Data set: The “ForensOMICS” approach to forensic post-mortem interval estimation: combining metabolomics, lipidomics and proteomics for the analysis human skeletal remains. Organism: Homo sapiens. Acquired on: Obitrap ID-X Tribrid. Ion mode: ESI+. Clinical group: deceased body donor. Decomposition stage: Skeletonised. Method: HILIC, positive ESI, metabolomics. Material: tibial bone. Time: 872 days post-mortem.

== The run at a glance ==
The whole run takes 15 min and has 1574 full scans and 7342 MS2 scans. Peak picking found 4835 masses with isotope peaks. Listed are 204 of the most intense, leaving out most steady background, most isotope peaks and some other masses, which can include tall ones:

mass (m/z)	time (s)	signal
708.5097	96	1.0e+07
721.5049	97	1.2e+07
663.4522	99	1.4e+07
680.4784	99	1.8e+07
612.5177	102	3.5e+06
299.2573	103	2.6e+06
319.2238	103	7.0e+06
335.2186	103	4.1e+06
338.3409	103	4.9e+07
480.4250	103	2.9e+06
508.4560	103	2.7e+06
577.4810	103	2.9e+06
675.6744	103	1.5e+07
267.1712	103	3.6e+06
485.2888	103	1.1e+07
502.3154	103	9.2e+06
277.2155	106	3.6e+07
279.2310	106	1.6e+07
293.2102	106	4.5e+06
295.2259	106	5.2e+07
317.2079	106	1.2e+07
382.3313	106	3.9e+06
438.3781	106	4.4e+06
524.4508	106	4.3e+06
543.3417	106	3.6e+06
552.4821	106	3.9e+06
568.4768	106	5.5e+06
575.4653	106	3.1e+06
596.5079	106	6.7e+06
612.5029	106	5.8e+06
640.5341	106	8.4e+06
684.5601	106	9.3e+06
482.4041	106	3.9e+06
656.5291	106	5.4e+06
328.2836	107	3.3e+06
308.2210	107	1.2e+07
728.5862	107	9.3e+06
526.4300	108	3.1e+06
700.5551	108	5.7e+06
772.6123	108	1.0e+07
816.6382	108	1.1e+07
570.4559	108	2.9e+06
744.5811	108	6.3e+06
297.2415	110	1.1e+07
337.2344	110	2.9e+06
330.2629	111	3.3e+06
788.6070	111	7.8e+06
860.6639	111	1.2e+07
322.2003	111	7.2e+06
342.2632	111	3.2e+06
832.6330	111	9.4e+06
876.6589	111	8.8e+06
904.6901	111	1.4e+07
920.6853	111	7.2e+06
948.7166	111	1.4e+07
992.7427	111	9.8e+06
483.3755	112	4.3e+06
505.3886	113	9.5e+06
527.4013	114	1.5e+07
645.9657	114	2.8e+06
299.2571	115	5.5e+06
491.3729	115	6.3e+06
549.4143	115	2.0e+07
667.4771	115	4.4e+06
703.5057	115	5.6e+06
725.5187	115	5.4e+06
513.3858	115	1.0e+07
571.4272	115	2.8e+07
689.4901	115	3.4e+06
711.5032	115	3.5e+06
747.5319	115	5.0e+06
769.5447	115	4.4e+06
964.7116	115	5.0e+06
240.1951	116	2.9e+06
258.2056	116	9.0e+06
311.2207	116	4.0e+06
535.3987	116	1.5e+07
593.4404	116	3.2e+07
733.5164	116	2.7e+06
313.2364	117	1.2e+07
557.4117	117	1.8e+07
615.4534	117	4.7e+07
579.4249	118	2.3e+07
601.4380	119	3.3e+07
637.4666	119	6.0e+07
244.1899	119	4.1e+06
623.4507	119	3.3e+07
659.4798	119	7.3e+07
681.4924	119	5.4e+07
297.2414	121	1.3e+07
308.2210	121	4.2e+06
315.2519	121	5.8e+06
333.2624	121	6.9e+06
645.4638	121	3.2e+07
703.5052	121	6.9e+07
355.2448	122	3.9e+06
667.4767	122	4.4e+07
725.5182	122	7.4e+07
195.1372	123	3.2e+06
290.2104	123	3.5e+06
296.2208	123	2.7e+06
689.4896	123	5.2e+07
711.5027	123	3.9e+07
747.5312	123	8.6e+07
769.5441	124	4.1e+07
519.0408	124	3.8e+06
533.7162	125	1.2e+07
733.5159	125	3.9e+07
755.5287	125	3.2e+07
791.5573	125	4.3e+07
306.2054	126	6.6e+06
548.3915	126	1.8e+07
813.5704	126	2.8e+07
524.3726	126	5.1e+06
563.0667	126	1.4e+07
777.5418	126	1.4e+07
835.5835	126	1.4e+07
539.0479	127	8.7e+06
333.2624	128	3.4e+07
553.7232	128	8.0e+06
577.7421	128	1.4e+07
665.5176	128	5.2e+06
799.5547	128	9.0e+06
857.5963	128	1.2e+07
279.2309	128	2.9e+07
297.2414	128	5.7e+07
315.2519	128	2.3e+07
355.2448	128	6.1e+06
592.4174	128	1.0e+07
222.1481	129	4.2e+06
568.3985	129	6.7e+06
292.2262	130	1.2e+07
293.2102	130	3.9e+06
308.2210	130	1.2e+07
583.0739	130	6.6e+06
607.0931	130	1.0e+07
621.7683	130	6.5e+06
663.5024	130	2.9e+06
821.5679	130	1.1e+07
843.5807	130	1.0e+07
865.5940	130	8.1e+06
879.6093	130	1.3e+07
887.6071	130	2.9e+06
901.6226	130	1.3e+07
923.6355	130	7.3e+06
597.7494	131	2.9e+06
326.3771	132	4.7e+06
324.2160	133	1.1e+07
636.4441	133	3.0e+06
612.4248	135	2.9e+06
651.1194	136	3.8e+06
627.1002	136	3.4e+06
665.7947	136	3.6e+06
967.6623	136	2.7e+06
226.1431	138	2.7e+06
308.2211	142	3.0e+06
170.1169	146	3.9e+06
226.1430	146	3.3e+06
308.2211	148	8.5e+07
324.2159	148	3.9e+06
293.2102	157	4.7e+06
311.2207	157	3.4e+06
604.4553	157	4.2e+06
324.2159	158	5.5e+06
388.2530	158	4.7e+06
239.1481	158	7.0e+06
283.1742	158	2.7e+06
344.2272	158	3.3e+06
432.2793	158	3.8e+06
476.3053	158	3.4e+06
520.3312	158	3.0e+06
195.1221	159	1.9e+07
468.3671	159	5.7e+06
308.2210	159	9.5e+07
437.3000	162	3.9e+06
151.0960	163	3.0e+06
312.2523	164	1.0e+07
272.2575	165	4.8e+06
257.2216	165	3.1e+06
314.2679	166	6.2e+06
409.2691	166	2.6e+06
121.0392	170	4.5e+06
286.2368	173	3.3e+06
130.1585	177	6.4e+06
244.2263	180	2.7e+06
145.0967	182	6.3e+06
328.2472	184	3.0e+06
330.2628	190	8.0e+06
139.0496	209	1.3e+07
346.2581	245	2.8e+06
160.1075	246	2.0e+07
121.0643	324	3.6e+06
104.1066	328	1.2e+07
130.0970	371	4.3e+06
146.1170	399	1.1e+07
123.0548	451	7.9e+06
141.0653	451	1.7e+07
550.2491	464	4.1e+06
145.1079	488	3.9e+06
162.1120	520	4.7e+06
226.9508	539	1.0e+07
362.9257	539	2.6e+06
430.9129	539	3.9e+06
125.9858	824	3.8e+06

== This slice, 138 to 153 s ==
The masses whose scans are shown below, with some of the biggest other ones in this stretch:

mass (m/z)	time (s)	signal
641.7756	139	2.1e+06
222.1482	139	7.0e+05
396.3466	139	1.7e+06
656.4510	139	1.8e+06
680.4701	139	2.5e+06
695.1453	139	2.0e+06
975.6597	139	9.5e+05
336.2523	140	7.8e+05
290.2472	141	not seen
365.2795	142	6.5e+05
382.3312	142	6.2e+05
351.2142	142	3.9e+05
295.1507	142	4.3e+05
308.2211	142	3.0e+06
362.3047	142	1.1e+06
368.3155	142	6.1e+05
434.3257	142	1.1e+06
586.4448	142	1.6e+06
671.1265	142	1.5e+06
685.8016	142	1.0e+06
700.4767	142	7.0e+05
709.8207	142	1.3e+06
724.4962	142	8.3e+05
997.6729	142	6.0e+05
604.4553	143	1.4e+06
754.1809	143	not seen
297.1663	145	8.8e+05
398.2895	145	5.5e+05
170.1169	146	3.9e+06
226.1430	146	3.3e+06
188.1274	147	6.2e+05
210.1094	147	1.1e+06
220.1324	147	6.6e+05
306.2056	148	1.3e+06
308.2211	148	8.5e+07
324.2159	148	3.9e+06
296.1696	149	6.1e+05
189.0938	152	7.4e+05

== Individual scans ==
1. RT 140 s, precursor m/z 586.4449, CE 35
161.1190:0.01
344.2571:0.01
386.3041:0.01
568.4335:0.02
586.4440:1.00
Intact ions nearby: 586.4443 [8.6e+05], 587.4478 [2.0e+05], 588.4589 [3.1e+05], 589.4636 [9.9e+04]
Best ion formula, uncertain: C36H60NO5+. Estimated probability 0.53.
Assigned peaks: m/z 586.4440 C36H60NO5+ precursor | m/z 568.4335 C36H58NO4+ loss of H2O | m/z 386.3041 C25H40NO2+ | m/z 344.2571 C22H34NO2+ | m/z 161.1190 C11H15N+•

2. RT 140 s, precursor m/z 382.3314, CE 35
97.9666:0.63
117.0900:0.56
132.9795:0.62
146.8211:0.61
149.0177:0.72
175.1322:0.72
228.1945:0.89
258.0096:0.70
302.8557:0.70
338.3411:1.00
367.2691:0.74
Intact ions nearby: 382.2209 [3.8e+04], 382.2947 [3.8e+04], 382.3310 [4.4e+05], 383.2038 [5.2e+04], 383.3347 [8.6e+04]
Best ion formula, uncertain: C23H44NO3+. This scan alone may not settle the call. Some main peaks are unassigned, so the spectrum may be mixed.

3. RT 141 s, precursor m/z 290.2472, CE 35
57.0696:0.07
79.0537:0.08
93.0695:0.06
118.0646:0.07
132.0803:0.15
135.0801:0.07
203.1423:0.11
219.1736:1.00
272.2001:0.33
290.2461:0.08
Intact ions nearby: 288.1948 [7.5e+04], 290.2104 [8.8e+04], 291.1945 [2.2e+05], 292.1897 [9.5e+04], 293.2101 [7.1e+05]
Best ion formula, uncertain: C19H32NO+. Estimated probability 0.57. Class: Benzene and substituted derivatives.
Assigned peaks: m/z 290.2461 C19H32NO+ precursor | m/z 219.1736 C15H23O+ loss of C4H9N | m/z 203.1423 C14H19O+ loss of C5H13N | m/z 135.0801 C9H11O+ | m/z 132.0803 C9H10N+ | m/z 118.0646 C8H8N+ | m/z 93.0695 C7H9+ | m/z 79.0537 C6H7+ | m/z 57.0696 C4H9+
Candidates for C19H31NO [M+H]+, with the chance of each: 2,6-ditert-butyl-4-(pyrrolidin-1-ylmethyl)phenol, CC(C)(C)c1cc(CN2CCCC2)cc(C(C)(C)C)c1O, p=13% | something else, p=87%

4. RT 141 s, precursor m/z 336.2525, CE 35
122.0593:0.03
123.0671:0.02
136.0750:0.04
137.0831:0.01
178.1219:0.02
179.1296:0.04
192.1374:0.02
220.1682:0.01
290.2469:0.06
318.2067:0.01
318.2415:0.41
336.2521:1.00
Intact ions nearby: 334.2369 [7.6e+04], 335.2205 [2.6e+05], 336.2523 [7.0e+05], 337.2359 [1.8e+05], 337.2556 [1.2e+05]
C20H34NO3+; most likely C20H33NO3 as [M+H]+. No structure assigned. Estimated probability 0.99.
Assigned peaks: m/z 336.2521 C20H34NO3+ precursor | m/z 318.2415 C20H32NO2+ loss of H2O | m/z 290.2469 C19H32NO+ loss of CH2O2 | m/z 192.1374 C12H18NO+ | m/z 136.0750 C8H10NO+ | m/z 122.0593 C7H8NO+

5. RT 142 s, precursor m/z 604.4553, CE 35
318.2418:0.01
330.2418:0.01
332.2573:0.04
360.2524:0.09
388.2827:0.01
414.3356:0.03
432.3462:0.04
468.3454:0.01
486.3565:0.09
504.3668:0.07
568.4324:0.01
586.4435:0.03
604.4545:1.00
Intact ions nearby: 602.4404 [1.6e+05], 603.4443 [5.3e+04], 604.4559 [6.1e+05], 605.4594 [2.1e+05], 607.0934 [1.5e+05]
Best ion formula, uncertain: C36H62NO6+. This ion alone may not settle the call. Estimated probability 0.63.
Assigned peaks: m/z 604.4545 C36H62NO6+ precursor | m/z 586.4435 C36H60NO5+ loss of H2O | m/z 568.4324 C36H58NO4+ loss of 2 H2O | m/z 504.3668 C30H50NO5+ | m/z 486.3565 C30H48NO4+ | m/z 432.3462 C27H46NO3+ | m/z 414.3356 C27H44NO2+ | m/z 388.2827 C24H38NO3+ | m/z 360.2524 C22H34NO3+ | m/z 332.2573 C21H34NO2+ | m/z 330.2418 C21H32NO2+ | m/z 318.2418 C20H32NO2+

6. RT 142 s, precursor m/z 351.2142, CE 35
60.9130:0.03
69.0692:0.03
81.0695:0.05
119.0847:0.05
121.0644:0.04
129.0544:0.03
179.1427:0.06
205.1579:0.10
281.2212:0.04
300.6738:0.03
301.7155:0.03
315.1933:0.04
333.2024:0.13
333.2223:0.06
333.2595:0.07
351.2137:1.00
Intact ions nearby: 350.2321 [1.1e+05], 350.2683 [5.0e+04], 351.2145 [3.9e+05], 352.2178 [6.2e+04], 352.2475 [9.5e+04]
Ion formula C20H31O5+; adduct and structure open. This scan alone may not settle the call. Estimated probability 0.91.
Assigned peaks: m/z 351.2137 C20H31O5+ precursor | m/z 315.1933 C20H27O3+ loss of 2 H2O | m/z 205.1579 C14H21O+ | m/z 179.1427 C12H19O+ | m/z 129.0544 C6H9O3+ | m/z 121.0644 C8H9O+ | m/z 119.0847 C9H11+ | m/z 81.0695 C6H9+ | m/z 69.0692 C5H9+

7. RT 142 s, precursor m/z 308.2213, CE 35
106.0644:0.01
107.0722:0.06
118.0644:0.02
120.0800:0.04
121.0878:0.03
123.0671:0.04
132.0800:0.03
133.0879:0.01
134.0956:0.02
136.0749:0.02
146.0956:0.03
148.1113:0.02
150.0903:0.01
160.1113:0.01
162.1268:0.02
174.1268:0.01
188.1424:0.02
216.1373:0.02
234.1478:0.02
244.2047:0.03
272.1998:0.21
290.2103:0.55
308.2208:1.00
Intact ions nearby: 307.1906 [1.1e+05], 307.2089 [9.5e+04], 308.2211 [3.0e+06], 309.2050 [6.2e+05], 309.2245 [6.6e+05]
C18H30NO3+; most likely C18H29NO3 as [M+H]+. No structure assigned. Estimated probability 0.95.
Assigned peaks: m/z 308.2208 C18H30NO3+ precursor | m/z 290.2103 C18H28NO2+ loss of H2O | m/z 272.1998 C18H26NO+ loss of 2 H2O | m/z 244.2047 C17H26N+ loss of CH2O2 + H2O | m/z 162.1268 C11H16N+ | m/z 146.0956 C10H12N+ | m/z 132.0800 C9H10N+ | m/z 120.0800 C8H10N+ | m/z 118.0644 C8H8N+ | m/z 107.0722 C7H9N+•

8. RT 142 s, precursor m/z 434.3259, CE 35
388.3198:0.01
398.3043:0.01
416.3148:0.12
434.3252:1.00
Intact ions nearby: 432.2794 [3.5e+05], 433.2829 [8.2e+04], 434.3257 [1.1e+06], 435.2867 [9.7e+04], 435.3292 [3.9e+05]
Ion formula C26H44NO4+; adduct and structure open. Estimated probability 1.00.
Assigned peaks: m/z 434.3252 C26H44NO4+ precursor | m/z 416.3148 C26H42NO3+ loss of H2O | m/z 398.3043 C26H40NO2+ loss of 2 H2O | m/z 388.3198 C25H42NO2+ loss of CH2O2

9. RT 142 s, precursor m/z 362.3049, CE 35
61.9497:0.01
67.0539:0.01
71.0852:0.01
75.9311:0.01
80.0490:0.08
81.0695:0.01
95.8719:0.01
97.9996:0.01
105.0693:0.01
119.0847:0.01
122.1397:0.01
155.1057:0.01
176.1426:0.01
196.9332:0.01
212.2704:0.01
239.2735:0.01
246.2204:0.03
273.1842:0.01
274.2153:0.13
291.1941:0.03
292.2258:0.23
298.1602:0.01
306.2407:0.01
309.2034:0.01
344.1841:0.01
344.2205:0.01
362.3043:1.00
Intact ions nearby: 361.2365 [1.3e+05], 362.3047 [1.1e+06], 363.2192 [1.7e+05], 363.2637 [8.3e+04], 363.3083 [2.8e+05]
Tentative formulas, best first: C23H40NO2+ 0.60. Top candidate: [M+H]+ of C23H39NO2. Under C23H40NO2+: fragment formulas: 306.2407 C19H32NO2+, 292.2258 C18H30NO2+, 274.2153 C18H28NO+, 246.2204 C17H28N+, 80.0490 C5H6N+, 71.0852 C5H11+. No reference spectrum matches.

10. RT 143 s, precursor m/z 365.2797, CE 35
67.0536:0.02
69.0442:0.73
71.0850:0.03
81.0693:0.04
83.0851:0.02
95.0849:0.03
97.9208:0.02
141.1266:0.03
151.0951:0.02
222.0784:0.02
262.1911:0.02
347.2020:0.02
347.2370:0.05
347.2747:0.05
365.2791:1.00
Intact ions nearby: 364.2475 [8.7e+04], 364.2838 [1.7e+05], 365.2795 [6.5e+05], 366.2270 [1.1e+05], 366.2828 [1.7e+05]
C21H37N2O3+; most likely C21H36N2O3 as [M+H]+. No structure assigned. Estimated probability 0.79.
Assigned peaks: m/z 365.2791 C21H37N2O3+ precursor | m/z 95.0849 C7H11+ | m/z 81.0693 C6H9+ | m/z 71.0850 C5H11+ | m/z 69.0442 C3H5N2+

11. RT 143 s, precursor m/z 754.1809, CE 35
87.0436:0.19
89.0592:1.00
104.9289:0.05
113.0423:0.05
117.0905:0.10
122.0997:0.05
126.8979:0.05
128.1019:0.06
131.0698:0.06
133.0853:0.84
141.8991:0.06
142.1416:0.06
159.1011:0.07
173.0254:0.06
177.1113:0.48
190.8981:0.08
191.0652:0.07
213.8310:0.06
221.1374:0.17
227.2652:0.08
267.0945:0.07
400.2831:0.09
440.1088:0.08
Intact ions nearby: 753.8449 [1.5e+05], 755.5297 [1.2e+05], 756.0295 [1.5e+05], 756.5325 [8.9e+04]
Formula: undetermined. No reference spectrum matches.

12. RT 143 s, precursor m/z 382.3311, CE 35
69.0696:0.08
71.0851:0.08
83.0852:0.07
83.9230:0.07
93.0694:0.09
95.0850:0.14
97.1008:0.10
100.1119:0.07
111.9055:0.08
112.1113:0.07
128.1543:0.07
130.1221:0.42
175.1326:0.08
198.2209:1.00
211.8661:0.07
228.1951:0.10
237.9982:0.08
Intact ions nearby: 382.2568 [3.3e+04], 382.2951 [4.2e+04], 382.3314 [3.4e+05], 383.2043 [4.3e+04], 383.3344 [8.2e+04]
Best ion formula, uncertain: C23H44NO3+. Estimated probability 0.61.
Assigned peaks: m/z 228.1951 C13H26NO2+ | m/z 198.2209 C13H28N+ | m/z 175.1326 C9H19O3+ | m/z 130.1221 C7H16NO+ | m/z 112.1113 C7H14N+ | m/z 100.1119 C6H14N+ | m/z 97.1008 C7H13+ | m/z 95.0850 C7H11+ | m/z 93.0694 C7H9+ | m/z 83.0852 C6H11+ | m/z 71.0851 C5H11+ | m/z 69.0696 C5H9+
Candidates, with the chance of each: Isomahubannolide-23, C=C1OC(=O)C(=CCCCCCCCCCCCCCCCCC)C1O as [M+NH4]+, p=13% | CCCCCCCCCCN1C(C)(C)CC(OC(=O)C(C)=CO)CC1(C)C as [M+H]+, p=5% | something else, p=82%

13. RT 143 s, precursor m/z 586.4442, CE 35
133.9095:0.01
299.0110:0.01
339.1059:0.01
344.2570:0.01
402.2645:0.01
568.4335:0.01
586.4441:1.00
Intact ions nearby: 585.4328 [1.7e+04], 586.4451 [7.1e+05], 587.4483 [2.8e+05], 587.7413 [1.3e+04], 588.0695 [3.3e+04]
Comes out with scan 5, which has this ion among its fragments, so it may be a piece broken off in the ion source. Going by this scan only: Best ion formula, uncertain: C36H60NO5+. This scan alone may not settle the call.

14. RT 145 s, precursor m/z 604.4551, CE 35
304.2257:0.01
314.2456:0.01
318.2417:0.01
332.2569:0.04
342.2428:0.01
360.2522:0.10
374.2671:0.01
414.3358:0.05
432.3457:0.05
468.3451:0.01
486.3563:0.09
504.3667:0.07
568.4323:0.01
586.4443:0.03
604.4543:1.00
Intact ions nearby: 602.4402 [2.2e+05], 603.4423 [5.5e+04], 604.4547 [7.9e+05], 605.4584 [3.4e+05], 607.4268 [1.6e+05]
Best ion formula, uncertain: C36H62NO6+. This ion alone may not settle the call. Estimated probability 0.61.
Assigned peaks: m/z 604.4543 C36H62NO6+ precursor | m/z 586.4443 C36H60NO5+ loss of H2O | m/z 568.4323 C36H58NO4+ loss of 2 H2O | m/z 504.3667 C30H50NO5+ | m/z 486.3563 C30H48NO4+ | m/z 432.3457 C27H46NO3+ | m/z 414.3358 C27H44NO2+ | m/z 374.2671 C23H36NO3+ | m/z 360.2522 C22H34NO3+ | m/z 332.2569 C21H34NO2+ | m/z 318.2417 C20H32NO2+ | m/z 314.2456 C21H32NO+ | m/z 304.2257 C19H30NO2+

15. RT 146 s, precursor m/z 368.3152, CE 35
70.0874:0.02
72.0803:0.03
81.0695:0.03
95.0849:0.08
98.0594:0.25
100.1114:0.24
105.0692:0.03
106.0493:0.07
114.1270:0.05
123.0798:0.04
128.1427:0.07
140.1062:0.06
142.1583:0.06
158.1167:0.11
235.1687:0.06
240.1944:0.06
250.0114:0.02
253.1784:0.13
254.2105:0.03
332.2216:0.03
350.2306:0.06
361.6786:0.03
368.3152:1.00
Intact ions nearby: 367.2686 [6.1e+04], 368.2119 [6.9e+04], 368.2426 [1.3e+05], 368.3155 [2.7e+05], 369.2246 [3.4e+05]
Best ion formula, uncertain: C22H42NO3+. Estimated probability 0.51.
Assigned peaks: m/z 368.3152 C22H42NO3+ precursor | m/z 254.2105 C15H28NO2+ | m/z 253.1784 C15H25O3+ | m/z 240.1944 C14H26NO2+ | m/z 158.1167 C8H16NO2+ | m/z 142.1583 C9H20N+ | m/z 140.1062 C8H14NO+ | m/z 128.1427 C8H18N+ | m/z 123.0798 C8H11O+ | m/z 114.1270 C7H16N+ | m/z 106.0493 C3H8NO3+ | m/z 105.0692 C8H9+ | m/z 100.1114 C6H14N+ | m/z 98.0594 C5H8NO+ | m/z 95.0849 C7H11+ | m/z 81.0695 C6H9+ | m/z 72.0803 C4H10N+

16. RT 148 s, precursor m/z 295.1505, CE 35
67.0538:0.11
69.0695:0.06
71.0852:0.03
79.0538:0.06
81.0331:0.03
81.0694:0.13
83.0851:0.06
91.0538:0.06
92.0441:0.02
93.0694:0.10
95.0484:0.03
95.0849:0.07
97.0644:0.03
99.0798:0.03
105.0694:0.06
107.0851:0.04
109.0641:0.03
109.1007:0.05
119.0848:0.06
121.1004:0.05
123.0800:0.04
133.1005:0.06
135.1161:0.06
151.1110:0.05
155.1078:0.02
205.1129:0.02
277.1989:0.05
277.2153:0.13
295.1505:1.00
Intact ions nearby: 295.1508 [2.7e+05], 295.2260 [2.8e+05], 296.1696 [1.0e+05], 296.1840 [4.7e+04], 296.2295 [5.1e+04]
Best ion formula, uncertain: C14H24NaO5+. Estimated probability 0.52. The spectrum may be mixed.
Assigned peaks: m/z 295.1505 C14H24NaO5+ precursor | m/z 151.1110 C10H15O+ | m/z 135.1161 C10H15+ | m/z 133.1005 C10H13+ | m/z 123.0800 C8H11O+ | m/z 121.1004 C9H13+ | m/z 119.0848 C9H11+ | m/z 109.1007 C8H13+ | m/z 109.0641 C7H9O+ | m/z 107.0851 C8H11+ | m/z 105.0694 C8H9+ | m/z 99.0798 C6H11O+ | m/z 97.0644 C6H9O+ | m/z 95.0849 C7H11+ | m/z 95.0484 C6H7O+ | m/z 93.0694 C7H9+ | m/z 91.0538 C7H7+ | m/z 83.0851 C6H11+ | m/z 81.0694 C6H9+ | m/z 81.0331 C5H5O+ | m/z 79.0538 C6H7+ | m/z 71.0852 C5H11+ | m/z 69.0695 C5H9+ | m/z 67.0538 C5H7+

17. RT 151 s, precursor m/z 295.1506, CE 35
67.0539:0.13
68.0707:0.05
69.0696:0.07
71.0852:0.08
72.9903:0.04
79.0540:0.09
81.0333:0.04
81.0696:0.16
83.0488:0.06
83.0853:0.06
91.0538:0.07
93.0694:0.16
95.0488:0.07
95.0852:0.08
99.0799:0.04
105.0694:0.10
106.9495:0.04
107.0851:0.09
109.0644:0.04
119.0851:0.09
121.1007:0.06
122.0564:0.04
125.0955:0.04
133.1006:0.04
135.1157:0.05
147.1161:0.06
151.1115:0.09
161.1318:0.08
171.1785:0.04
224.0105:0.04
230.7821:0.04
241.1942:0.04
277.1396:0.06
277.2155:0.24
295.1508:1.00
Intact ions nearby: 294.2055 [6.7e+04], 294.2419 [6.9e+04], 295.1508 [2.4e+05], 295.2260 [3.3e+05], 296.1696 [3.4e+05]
Best ion formula, uncertain: C14H24NaO5+. Estimated probability 0.52. The spectrum may be mixed.
Assigned peaks: m/z 295.1508 C14H24NaO5+ precursor | m/z 277.1396 C14H22NaO4+ loss of H2O | m/z 161.1318 C12H17+ | m/z 151.1115 C10H15O+ | m/z 147.1161 C11H15+ | m/z 135.1157 C10H15+ | m/z 133.1006 C10H13+ | m/z 125.0955 C8H13O+ | m/z 121.1007 C9H13+ | m/z 119.0851 C9H11+ | m/z 109.0644 C7H9O+ | m/z 107.0851 C8H11+ | m/z 105.0694 C8H9+ | m/z 99.0799 C6H11O+ | m/z 95.0852 C7H11+ | m/z 95.0488 C6H7O+ | m/z 93.0694 C7H9+ | m/z 91.0538 C7H7+ | m/z 83.0853 C6H11+ | m/z 83.0488 C5H7O+ | m/z 81.0696 C6H9+ | m/z 81.0333 C5H5O+ | m/z 79.0540 C6H7+ | m/z 71.0852 C5H11+ | m/z 69.0696 C5H9+ | m/z 67.0539 C5H7+

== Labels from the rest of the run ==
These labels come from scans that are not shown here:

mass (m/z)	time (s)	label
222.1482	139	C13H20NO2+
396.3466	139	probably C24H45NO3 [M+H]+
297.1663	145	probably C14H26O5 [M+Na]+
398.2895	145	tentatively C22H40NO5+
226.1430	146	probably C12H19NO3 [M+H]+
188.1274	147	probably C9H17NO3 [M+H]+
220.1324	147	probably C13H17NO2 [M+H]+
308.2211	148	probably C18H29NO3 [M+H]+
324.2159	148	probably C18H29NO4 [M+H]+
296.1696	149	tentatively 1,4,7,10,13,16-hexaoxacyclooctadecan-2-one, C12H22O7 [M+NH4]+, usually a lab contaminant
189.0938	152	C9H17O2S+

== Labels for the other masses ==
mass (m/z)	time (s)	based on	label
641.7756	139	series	likely a PEG-type polymer or detergent, in a series 44.026 Da apart in neutral mass
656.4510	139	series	likely a PEG-type polymer or detergent, in a series 44.026 Da apart in neutral mass
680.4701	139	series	likely a PEG-type polymer or detergent, in a series 44.026 Da apart in neutral mass
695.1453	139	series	likely a PEG-type polymer or detergent, in a series 44.026 Da apart in neutral mass
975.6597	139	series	likely a PEG-type polymer or detergent, in a series 44.026 Da apart in neutral mass
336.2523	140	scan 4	probably C20H33NO3 [M+H]+
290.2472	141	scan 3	tentatively C19H32NO+ (not in the survey scan, so doubtful)
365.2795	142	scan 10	probably C21H36N2O3 [M+H]+
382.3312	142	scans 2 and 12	tentatively C23H44NO3+ (the spectrum may be mixed)
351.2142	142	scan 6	probably C20H31O5+
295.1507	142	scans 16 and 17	tentatively C14H24NaO5+ (the spectrum may be mixed)
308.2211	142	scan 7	probably C18H29NO3 [M+H]+
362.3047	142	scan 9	unknown
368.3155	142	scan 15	tentatively C22H42NO3+
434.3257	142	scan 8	C26H44NO4+
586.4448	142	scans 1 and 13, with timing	C36H60NO5+, probably an in-source fragment of the molecule that gives 604.4553 (tentatively C36H62NO6+)
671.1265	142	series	likely a PEG-type polymer or detergent, in a series 44.026 Da apart in neutral mass
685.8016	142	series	likely a PEG-type polymer or detergent, in a series 44.026 Da apart in neutral mass
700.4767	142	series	likely a PEG-type polymer or detergent, in a series 44.026 Da apart in neutral mass
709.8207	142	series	likely a PEG-type polymer or detergent, in a series 44.026 Da apart in neutral mass
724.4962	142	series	likely a PEG-type polymer or detergent, in a series 44.026 Da apart in neutral mass
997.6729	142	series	likely a PEG-type polymer or detergent, in a series 44.026 Da apart in neutral mass
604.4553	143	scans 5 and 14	tentatively C36H62NO6+
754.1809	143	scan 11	unknown
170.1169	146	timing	probably [M+H-H2O]+ of the molecule that gives 188.1274 (C9H17NO3)
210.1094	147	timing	probably [M+Na]+ of the molecule that gives 188.1274 (C9H17NO3)
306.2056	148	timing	probably [M+H-H2O]+ of the molecule that gives 324.2159 (C18H29NO4)

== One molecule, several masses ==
- At 147 s, 3 masses probably come from one molecule, C9H17NO3: 188.1274 [M+H]+, 210.1094 [M+Na]+ and 170.1169 [M+H-H2O]+.
- At 148 s, 2 masses probably come from one molecule, C18H29NO4: 324.2159 [M+H]+ and 306.2056 [M+H-H2O]+.